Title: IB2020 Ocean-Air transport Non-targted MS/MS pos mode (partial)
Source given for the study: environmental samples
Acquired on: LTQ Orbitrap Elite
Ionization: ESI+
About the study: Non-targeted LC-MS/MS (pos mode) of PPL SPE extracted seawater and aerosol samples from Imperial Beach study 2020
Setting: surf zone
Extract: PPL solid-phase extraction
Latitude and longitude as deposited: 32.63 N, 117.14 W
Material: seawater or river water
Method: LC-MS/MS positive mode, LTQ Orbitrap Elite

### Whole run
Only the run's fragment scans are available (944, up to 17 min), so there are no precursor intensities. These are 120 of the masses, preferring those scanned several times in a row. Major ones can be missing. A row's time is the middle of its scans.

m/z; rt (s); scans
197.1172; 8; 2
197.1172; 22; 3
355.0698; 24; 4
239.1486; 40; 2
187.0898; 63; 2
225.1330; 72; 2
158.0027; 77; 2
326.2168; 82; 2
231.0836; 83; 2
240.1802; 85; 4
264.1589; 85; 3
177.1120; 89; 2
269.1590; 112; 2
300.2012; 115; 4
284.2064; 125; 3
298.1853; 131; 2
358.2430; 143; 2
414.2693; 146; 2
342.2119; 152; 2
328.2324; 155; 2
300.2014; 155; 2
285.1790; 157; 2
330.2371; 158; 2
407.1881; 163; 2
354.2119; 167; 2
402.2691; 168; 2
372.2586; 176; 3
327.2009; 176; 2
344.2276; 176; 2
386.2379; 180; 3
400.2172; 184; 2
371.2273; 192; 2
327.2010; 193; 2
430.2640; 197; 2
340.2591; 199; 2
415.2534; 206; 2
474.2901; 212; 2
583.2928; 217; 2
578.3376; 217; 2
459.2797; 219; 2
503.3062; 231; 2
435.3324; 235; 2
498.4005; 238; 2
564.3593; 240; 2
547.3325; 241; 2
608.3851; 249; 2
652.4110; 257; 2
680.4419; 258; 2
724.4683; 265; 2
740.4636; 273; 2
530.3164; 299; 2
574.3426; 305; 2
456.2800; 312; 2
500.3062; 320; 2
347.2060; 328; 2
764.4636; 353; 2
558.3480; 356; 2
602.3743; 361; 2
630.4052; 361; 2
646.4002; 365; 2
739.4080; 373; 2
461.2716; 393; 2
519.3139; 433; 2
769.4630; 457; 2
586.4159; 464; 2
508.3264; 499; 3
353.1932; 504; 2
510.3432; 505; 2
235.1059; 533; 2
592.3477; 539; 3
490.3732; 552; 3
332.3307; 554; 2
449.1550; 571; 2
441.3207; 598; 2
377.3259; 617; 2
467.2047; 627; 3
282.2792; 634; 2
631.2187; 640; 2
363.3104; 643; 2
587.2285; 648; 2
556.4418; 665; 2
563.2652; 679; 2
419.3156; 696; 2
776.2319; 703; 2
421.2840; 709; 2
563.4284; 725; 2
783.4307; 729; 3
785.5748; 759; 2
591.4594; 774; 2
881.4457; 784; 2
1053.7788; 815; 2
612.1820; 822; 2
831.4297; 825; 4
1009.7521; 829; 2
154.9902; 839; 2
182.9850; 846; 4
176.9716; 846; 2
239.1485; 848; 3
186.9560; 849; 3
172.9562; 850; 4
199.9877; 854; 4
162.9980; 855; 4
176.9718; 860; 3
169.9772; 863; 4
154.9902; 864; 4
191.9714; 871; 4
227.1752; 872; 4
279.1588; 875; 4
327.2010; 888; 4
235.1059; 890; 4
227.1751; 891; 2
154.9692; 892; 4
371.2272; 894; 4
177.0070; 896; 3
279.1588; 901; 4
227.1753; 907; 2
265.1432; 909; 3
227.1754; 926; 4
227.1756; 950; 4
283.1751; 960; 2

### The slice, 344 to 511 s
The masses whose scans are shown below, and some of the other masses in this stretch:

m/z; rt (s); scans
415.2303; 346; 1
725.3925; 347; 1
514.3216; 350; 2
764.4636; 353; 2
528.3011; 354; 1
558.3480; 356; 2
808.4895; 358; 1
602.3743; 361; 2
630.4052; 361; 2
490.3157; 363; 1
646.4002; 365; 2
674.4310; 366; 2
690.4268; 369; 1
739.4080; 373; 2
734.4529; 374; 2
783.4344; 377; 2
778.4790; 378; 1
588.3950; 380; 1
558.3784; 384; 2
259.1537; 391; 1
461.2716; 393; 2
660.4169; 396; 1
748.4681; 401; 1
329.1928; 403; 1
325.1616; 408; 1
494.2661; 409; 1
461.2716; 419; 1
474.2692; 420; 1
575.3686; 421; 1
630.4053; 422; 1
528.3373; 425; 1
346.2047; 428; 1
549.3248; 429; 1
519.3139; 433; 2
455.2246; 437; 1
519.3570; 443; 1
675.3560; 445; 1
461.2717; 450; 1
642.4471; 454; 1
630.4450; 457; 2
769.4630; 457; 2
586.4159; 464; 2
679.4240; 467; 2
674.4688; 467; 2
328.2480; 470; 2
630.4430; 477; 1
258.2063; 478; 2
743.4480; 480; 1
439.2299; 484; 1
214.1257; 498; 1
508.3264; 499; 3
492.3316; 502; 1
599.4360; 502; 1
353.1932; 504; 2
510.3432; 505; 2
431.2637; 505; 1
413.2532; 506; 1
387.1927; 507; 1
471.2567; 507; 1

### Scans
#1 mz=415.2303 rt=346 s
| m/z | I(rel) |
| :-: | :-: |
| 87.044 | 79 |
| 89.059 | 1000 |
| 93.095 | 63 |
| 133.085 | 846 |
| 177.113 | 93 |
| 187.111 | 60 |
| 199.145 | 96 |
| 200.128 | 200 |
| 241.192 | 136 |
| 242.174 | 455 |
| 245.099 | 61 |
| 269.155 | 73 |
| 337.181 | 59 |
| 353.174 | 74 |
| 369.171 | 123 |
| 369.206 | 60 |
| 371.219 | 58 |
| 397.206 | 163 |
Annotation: Fragments with one fitting formula: 133.085 C6H13O3+, 89.059 C4H9O2+, 87.044 C4H7O2+. No confident formula. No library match.

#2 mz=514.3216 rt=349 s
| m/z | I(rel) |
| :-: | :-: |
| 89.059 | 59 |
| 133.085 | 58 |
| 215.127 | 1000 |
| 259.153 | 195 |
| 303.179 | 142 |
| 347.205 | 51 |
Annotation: Ion C23H48NO11+, likely [M+NH4]+ of C23H44O11; structure open.
Chance of each structure for C23H44O11 [M+NH4]+: 0.15 O=C(O)CCCCCCCC(=O)OCCOCCOCCOCCOCCOCCOCCO (in silico); 0.07 O=C(CCCCCCCC(=O)OCCOCCOCCOCCO)OCCOCCOCCO (in silico); 0.78 other
Fragment ions: 89.059 C4H9O2+; 133.085 C6H13O3+; 215.127 C11H19O4+; 259.153 C13H23O5+

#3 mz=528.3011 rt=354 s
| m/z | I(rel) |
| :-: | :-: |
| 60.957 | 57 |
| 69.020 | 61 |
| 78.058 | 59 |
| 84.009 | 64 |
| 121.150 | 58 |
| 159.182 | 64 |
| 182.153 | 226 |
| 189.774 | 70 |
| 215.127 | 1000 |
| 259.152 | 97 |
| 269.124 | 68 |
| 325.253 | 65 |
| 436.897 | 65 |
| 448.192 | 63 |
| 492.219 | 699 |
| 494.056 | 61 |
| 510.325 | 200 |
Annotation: Ion formula probably C23H46NO12+. Another ion of the same compound would help confirm this.
Fragment ions: 182.153 C11H20NO+; 215.127 C11H19O4+; 259.152 C13H23O5+

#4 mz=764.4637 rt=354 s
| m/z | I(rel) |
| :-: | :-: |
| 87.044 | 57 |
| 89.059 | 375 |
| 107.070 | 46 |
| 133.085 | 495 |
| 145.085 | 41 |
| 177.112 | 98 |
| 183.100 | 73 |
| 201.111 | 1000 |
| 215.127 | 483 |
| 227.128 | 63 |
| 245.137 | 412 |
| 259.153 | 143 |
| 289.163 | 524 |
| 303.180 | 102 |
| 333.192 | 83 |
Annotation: Ion C34H70NO17+, likely [M+NH4]+ of C34H66O17; structure open.
Fragment ions: 87.044 C4H7O2+; 89.059 C4H9O2+; 107.070 C4H11O3+; 133.085 C6H13O3+; 145.085 C7H13O3+; 177.112 C8H17O4+; 183.100 C10H15O3+; 201.111 C10H17O4+; 215.127 C11H19O4+; 245.137 C12H21O5+; 259.153 C13H23O5+; 289.163 C14H25O6+

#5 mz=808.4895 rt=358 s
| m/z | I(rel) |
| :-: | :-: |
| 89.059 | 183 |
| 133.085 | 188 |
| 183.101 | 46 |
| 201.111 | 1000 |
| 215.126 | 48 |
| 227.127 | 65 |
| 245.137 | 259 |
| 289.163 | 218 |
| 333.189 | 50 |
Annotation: Ion C36H74NO18+, likely [M+NH4]+ of C36H70O18; structure open.
Chance of each structure for C36H70O18 [M+NH4]+: 0.15 O=C(O)CCCCCCC(=O)OCCOCCOCCOCCOCCOCCOCCOCCOCCOCCOCCOCCOCCOCCO (in silico); 0.05 O=C(CCCCCCC(=O)OCCOCCOCCOCCOCCOCCOCCO)OCCOCCOCCOCCOCCOCCOCCO (in silico); 0.80 other
Fragment ions: 89.059 C4H9O2+; 133.085 C6H13O3+; 183.101 C10H15O3+; 201.111 C10H17O4+; 215.126 C11H19O4+; 227.127 C12H19O4+; 245.137 C12H21O5+; 289.163 C14H25O6+; 333.189 C16H29O7+

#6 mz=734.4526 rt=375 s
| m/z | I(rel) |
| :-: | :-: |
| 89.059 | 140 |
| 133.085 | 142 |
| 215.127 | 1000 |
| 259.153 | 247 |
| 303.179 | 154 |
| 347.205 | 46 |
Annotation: Ion C33H68NO16+, likely [M+NH4]+ of C33H64O16; structure open.
Fragment ions: 89.059 C4H9O2+; 133.085 C6H13O3+; 215.127 C11H19O4+; 259.153 C13H23O5+; 303.179 C15H27O6+; 347.205 C17H31O7+

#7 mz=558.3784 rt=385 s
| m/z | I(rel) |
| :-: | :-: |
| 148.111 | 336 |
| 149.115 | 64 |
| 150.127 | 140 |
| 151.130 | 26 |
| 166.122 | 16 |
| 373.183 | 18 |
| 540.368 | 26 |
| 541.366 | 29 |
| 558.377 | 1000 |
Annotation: Ion formula probably C33H52NO6+. Another ion of the same compound would help confirm this.
Fragment ions: 148.111 C10H14N+; 150.127 C10H16N+; 166.122 C10H16NO+; 558.377 C33H52NO6+ precursor

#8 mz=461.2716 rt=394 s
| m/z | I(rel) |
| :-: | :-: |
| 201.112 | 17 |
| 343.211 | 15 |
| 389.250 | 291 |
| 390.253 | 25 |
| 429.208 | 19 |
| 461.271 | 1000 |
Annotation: Ion C21H42NaO9+, likely [M+Na]+ of C21H42O9; structure open. A better scan would help confirm this.
Chance of each structure for C21H42O9 [M+Na]+: 0.42 CCCCCCOCCOCCOCCOCCOCCOCCOCCC(=O)O; 0.06 CC(O)COC(C)COC(C)COC(C)COC(C)COC(C)COCCC(=O)O; 0.52 other
Fragment ions: 201.112 C10H17O4+; 343.211 C18H31O6+; 389.250 C18H38NaO7+; 461.271 C21H42NaO9+ precursor

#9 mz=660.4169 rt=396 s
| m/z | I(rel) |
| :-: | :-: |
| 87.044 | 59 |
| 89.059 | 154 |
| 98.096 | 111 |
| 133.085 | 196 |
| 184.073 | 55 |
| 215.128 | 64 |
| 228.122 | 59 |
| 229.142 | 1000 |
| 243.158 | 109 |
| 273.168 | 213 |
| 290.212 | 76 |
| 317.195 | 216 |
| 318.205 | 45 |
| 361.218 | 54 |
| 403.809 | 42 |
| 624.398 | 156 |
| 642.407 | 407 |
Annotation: Ion C30H62NO14+, likely [M+NH4]+ of C30H58O14; structure open. A better scan would help confirm this.
Chance of each structure for C30H58O14 [M+NH4]+: 0.10 O=C(CCCCCCCCC(=O)OCCOCCOCCOCCOCCO)OCCOCCOCCOCCOCCO (in silico); 0.04 O=C(O)CCCCCCCCC(=O)OCCOCCOCCOCCOCCOCCOCCOCCOCCOCCO (in silico); 0.86 other
Fragment ions: 87.044 C4H7O2+; 89.059 C4H9O2+; 133.085 C6H13O3+; 215.128 C11H19O4+; 228.122 C11H18NO4+; 229.142 C12H21O4+; 243.158 C13H23O4+; 273.168 C14H25O5+; 317.195 C16H29O6+; 318.205 C19H28NO3+

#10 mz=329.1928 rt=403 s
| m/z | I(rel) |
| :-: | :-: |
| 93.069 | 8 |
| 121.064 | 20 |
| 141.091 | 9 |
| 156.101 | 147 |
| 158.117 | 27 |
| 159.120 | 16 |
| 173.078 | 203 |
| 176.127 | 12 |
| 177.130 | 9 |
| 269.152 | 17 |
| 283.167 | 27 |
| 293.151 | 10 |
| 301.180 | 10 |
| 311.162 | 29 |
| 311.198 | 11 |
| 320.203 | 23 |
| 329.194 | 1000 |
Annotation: Ion formula probably C15H30NaO6+. A better scan would help confirm this.

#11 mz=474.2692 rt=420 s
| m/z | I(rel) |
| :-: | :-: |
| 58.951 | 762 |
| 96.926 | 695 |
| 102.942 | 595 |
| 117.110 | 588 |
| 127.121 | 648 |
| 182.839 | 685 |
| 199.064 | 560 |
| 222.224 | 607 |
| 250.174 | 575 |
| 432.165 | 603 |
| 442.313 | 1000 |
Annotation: Ion formula probably C23H40NO9+. Another ion of the same compound would help confirm this.

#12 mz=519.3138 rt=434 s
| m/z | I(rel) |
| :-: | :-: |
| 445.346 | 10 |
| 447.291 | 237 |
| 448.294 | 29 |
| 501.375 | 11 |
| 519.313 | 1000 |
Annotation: [M+Na]+ of C24H48O10; best candidate, uncertain: CCCCCCCOCCOCCOCCOCCOCCOCCOCCOCCC(=O)O.
Chance of each structure for C24H48O10 [M+Na]+: 0.67 CCCCCCCOCCOCCOCCOCCOCCOCCOCCOCCC(=O)O; 0.05 CC(O)COC(C)COC(C)COC(C)COC(C)COC(C)COC(C)COCCC(=O)O; 0.28 other
Fragment ions: 447.291 C21H44NaO8+; 519.313 C24H48NaO10+ precursor

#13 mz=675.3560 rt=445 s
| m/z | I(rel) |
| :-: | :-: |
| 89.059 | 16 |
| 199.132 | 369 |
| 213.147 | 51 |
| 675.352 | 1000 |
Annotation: Ranked ion formulas (unconfirmed): C31H56NaO14+, score 0.51. Top candidate: [M+Na]+ of C31H56O14. Assuming C31H56NaO14+: fragments: 213.147 C12H21O3+, 199.132 C11H19O3+, 89.059 C4H9O2+. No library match.

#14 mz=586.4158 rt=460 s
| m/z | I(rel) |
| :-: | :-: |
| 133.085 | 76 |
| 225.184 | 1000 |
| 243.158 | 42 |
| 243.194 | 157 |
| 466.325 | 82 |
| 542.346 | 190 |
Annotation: Ion C28H60NO11+, likely [M+NH4]+ of C28H56O11; structure open. A better scan would help confirm this.
Fragment ions: 133.085 C6H13O3+; 225.184 C14H25O2+; 243.158 C13H23O4+; 243.194 C14H27O3+

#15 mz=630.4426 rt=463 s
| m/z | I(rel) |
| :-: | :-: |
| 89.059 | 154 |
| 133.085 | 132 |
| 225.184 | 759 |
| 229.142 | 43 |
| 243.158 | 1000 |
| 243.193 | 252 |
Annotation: Fragments with one fitting formula: 133.085 C6H13O3+, 89.059 C4H9O2+. No confident formula. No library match.

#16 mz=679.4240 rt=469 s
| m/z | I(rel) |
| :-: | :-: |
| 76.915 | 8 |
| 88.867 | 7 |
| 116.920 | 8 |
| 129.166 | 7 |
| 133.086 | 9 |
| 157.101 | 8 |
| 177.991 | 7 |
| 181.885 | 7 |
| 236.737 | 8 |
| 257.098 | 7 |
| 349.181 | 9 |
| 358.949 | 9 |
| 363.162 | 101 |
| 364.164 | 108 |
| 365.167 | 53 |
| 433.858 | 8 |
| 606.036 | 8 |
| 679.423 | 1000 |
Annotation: The ion is C32H64NaO13+. Another ion of the same compound would help confirm this.

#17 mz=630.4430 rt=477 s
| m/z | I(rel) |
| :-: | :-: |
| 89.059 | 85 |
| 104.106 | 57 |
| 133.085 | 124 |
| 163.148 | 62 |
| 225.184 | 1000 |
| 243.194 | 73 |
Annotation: [M+NH4]+ of C30H60O12; a weak lead is CCCCCCCCCC(=O)OCCOCCOCCOCCOCCOCCOCCOCCOCCOCCO or something close to it.
Fragment ions: 89.059 C4H9O2+; 133.085 C6H13O3+; 163.148 C12H19+; 225.184 C14H25O2+; 243.194 C14H27O3+

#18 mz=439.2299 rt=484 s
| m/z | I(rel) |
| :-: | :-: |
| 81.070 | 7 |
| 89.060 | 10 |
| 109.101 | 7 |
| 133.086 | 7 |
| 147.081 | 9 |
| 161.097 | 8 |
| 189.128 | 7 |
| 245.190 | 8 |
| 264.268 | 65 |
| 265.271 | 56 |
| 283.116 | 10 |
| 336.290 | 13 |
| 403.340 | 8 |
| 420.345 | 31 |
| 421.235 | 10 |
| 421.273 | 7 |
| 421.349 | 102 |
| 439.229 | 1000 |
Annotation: Fragments with one fitting formula: 109.101 C8H13+, 89.060 C4H9O2+, 81.070 C6H9+. No confident formula. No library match.

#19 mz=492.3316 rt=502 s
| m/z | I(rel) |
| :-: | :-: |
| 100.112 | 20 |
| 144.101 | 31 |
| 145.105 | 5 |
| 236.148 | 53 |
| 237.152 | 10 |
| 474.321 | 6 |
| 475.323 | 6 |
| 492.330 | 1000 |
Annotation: Lipid: LDGTS 18:5 (C28H45NO6, [M+H]+).
Fragment ions: 100.112 C6H14N+; 144.101 C7H14NO2+; 236.148 C10H22NO5+; 492.330 C28H46NO6+ precursor

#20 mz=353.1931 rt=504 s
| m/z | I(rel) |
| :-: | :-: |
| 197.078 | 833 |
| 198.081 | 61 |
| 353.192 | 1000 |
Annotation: Ion formula probably C17H30NaO6+.
Fragment ions: 197.078 C8H14NaO4+; 353.192 C17H30NaO6+ precursor

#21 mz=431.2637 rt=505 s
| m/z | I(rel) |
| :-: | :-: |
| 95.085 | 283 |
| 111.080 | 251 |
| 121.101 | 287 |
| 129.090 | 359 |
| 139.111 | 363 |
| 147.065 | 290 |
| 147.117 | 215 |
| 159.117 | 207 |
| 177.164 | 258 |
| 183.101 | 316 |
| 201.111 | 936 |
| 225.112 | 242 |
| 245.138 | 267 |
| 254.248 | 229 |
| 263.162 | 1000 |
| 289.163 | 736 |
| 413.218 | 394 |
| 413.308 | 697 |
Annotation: Fragments with one fitting formula: 159.117 C12H15+, 147.117 C11H15+, 139.111 C9H15O+, 129.090 C7H13O2+, 121.101 C9H13+, 111.080 C7H11O+, 95.085 C7H11+. Ranked ion formulas (unconfirmed): C22H39O8+, score 0.45. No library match.

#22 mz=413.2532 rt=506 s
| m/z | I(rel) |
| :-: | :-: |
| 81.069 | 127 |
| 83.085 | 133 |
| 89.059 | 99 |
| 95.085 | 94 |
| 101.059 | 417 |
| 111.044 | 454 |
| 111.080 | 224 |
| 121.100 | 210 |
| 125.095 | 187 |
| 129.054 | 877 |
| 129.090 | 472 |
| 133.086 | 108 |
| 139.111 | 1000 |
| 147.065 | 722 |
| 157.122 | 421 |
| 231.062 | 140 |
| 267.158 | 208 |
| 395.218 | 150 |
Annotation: Ranked ion formulas (unconfirmed): C22H37O7+, score 0.89. Assuming C22H37O7+: assigned ions: 267.158 C15H23O4+, 157.122 C9H17O2+, 147.065 C6H11O4+, 139.111 C9H15O+, 133.086 C6H13O3+, 129.090 C7H13O2+, 129.054 C6H9O3+, 125.095 C8H13O+, 121.100 C9H13+, 111.080 C7H11O+, 111.044 C6H7O2+, 101.059 C5H9O2+, 95.085 C7H11+, 89.059 C4H9O2+, 83.085 C6H11+, 81.069 C6H9+. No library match.

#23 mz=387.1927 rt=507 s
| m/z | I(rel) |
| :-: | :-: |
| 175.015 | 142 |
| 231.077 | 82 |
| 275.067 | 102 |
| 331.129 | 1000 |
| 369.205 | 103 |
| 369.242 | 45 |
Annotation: Neutral losses: C4H8 to 331.129. Ranked ion formulas (unconfirmed): C24H28NaO3+, score 0.10. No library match.

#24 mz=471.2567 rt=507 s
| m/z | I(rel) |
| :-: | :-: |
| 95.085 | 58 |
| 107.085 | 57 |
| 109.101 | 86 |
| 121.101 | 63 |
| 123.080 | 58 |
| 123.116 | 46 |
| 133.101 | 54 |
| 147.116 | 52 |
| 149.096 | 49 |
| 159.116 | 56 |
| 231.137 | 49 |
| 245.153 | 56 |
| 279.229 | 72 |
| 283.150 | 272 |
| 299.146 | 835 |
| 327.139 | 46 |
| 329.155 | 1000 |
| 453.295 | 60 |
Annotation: Fragments with one fitting formula: 159.116 C12H15+, 147.116 C11H15+, 133.101 C10H13+, 123.080 C8H11O+, 121.101 C9H13+, 109.101 C8H13+, 107.085 C8H11+, 95.085 C7H11+. Ranked ion formulas (unconfirmed): C28H39O4S+, score 0.22; C22H40NaO9+, score 0.21. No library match.

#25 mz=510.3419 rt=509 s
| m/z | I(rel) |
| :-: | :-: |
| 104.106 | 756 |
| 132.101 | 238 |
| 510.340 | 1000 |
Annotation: Likely LDGCC 18:4, CCC=CCC=CCC=CCC=CCCCCC(=O)OCC(O)COC(OCC[N+](C)(C)C)C(=O)[O-] or a close isomer (C28H47NO7, [M+H]+). Class: Fatty Acyls.
Fragment ions: 104.106 C5H14NO+; 132.101 C6H14NO2+; 510.340 C28H48NO7+ precursor

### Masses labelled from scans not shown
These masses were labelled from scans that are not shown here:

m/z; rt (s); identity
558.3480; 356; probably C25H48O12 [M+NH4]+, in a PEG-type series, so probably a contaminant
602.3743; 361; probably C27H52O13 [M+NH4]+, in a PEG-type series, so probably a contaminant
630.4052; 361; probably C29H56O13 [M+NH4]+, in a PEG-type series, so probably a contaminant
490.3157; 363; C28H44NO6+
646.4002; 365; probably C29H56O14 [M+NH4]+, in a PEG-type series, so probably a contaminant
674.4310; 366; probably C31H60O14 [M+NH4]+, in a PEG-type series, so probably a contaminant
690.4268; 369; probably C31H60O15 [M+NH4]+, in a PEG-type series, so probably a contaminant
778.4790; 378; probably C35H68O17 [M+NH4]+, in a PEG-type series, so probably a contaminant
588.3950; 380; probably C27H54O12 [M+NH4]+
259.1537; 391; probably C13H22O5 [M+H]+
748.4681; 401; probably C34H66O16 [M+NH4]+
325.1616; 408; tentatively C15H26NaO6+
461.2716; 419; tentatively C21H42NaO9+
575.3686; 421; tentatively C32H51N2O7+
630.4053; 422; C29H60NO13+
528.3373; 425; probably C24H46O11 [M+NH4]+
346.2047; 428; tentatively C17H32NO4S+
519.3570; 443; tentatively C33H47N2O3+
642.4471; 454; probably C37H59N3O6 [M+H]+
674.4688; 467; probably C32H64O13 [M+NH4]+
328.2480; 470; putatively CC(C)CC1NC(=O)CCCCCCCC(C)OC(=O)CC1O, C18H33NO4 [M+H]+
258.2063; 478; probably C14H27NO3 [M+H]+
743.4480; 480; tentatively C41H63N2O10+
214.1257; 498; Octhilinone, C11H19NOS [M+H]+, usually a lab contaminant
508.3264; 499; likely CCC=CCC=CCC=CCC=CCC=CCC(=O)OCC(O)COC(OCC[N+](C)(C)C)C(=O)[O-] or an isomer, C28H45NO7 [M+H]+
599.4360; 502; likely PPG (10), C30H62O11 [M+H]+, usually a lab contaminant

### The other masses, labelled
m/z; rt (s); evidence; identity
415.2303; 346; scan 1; unlabelled
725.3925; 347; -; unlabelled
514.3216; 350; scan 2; probably C23H44O11 [M+NH4]+, in a PEG-type series, so probably a contaminant
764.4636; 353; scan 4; probably C34H66O17 [M+NH4]+, in a PEG-type series, so probably a contaminant
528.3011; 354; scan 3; tentatively C23H46NO12+
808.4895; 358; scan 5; probably C36H70O18 [M+NH4]+, in a PEG-type series, so probably a contaminant
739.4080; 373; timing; probably [M+Na]+ of the molecule that gives 734.4529 (C33H64O16), in a PEG-type series, so probably a contaminant
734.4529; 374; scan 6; probably C33H64O16 [M+NH4]+, in a PEG-type series, so probably a contaminant
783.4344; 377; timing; probably [M+Na]+ of the molecule that gives 778.4790 (C35H68O17), in a PEG-type series, so probably a contaminant
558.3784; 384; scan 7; tentatively C33H52NO6+
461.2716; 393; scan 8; probably C21H42O9 [M+Na]+
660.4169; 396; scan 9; probably C30H58O14 [M+NH4]+
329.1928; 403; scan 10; tentatively C15H30NaO6+
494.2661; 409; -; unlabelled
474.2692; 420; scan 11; tentatively C23H40NO9+
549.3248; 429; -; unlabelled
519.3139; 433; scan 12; tentatively CCCCCCCOCCOCCOCCOCCOCCOCCOCCOCCC(=O)O, C24H48O10 [M+Na]+, usually a lab contaminant
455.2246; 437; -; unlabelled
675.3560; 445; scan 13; unlabelled
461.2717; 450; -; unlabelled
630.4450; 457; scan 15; unlabelled
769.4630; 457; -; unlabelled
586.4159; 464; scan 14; probably C28H56O11 [M+NH4]+
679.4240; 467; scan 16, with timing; probably [M+Na]+ of the molecule that gives 674.4688 (C32H64O13)
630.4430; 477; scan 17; tentatively CCCCCCCCCC(=O)OCCOCCOCCOCCOCCOCCOCCOCCOCCOCCO or an isomer, C30H60O12 [M+NH4]+, usually a lab contaminant
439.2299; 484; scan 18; unlabelled
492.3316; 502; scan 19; LDGTS 18:5, C28H45NO6 [M+H]+
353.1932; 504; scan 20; tentatively C17H30NaO6+
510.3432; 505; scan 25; likely LDGCC 18:4 or an isomer, C28H47NO7 [M+H]+
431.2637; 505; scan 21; unlabelled
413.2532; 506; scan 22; unlabelled
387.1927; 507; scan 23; unlabelled
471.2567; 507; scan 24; unlabelled

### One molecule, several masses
- At 374 s, 2 masses probably come from one molecule, C33H64O16, in a PEG-type series, so probably a contaminant: 734.4529 [M+NH4]+ and 739.4080 [M+Na]+.
- At 378 s, 2 masses probably come from one molecule, C35H68O17, in a PEG-type series, so probably a contaminant: 778.4790 [M+NH4]+ and 783.4344 [M+Na]+.
- At 467 s, 2 masses probably come from one molecule, C32H64O13: 674.4688 [M+NH4]+ and 679.4240 [M+Na]+.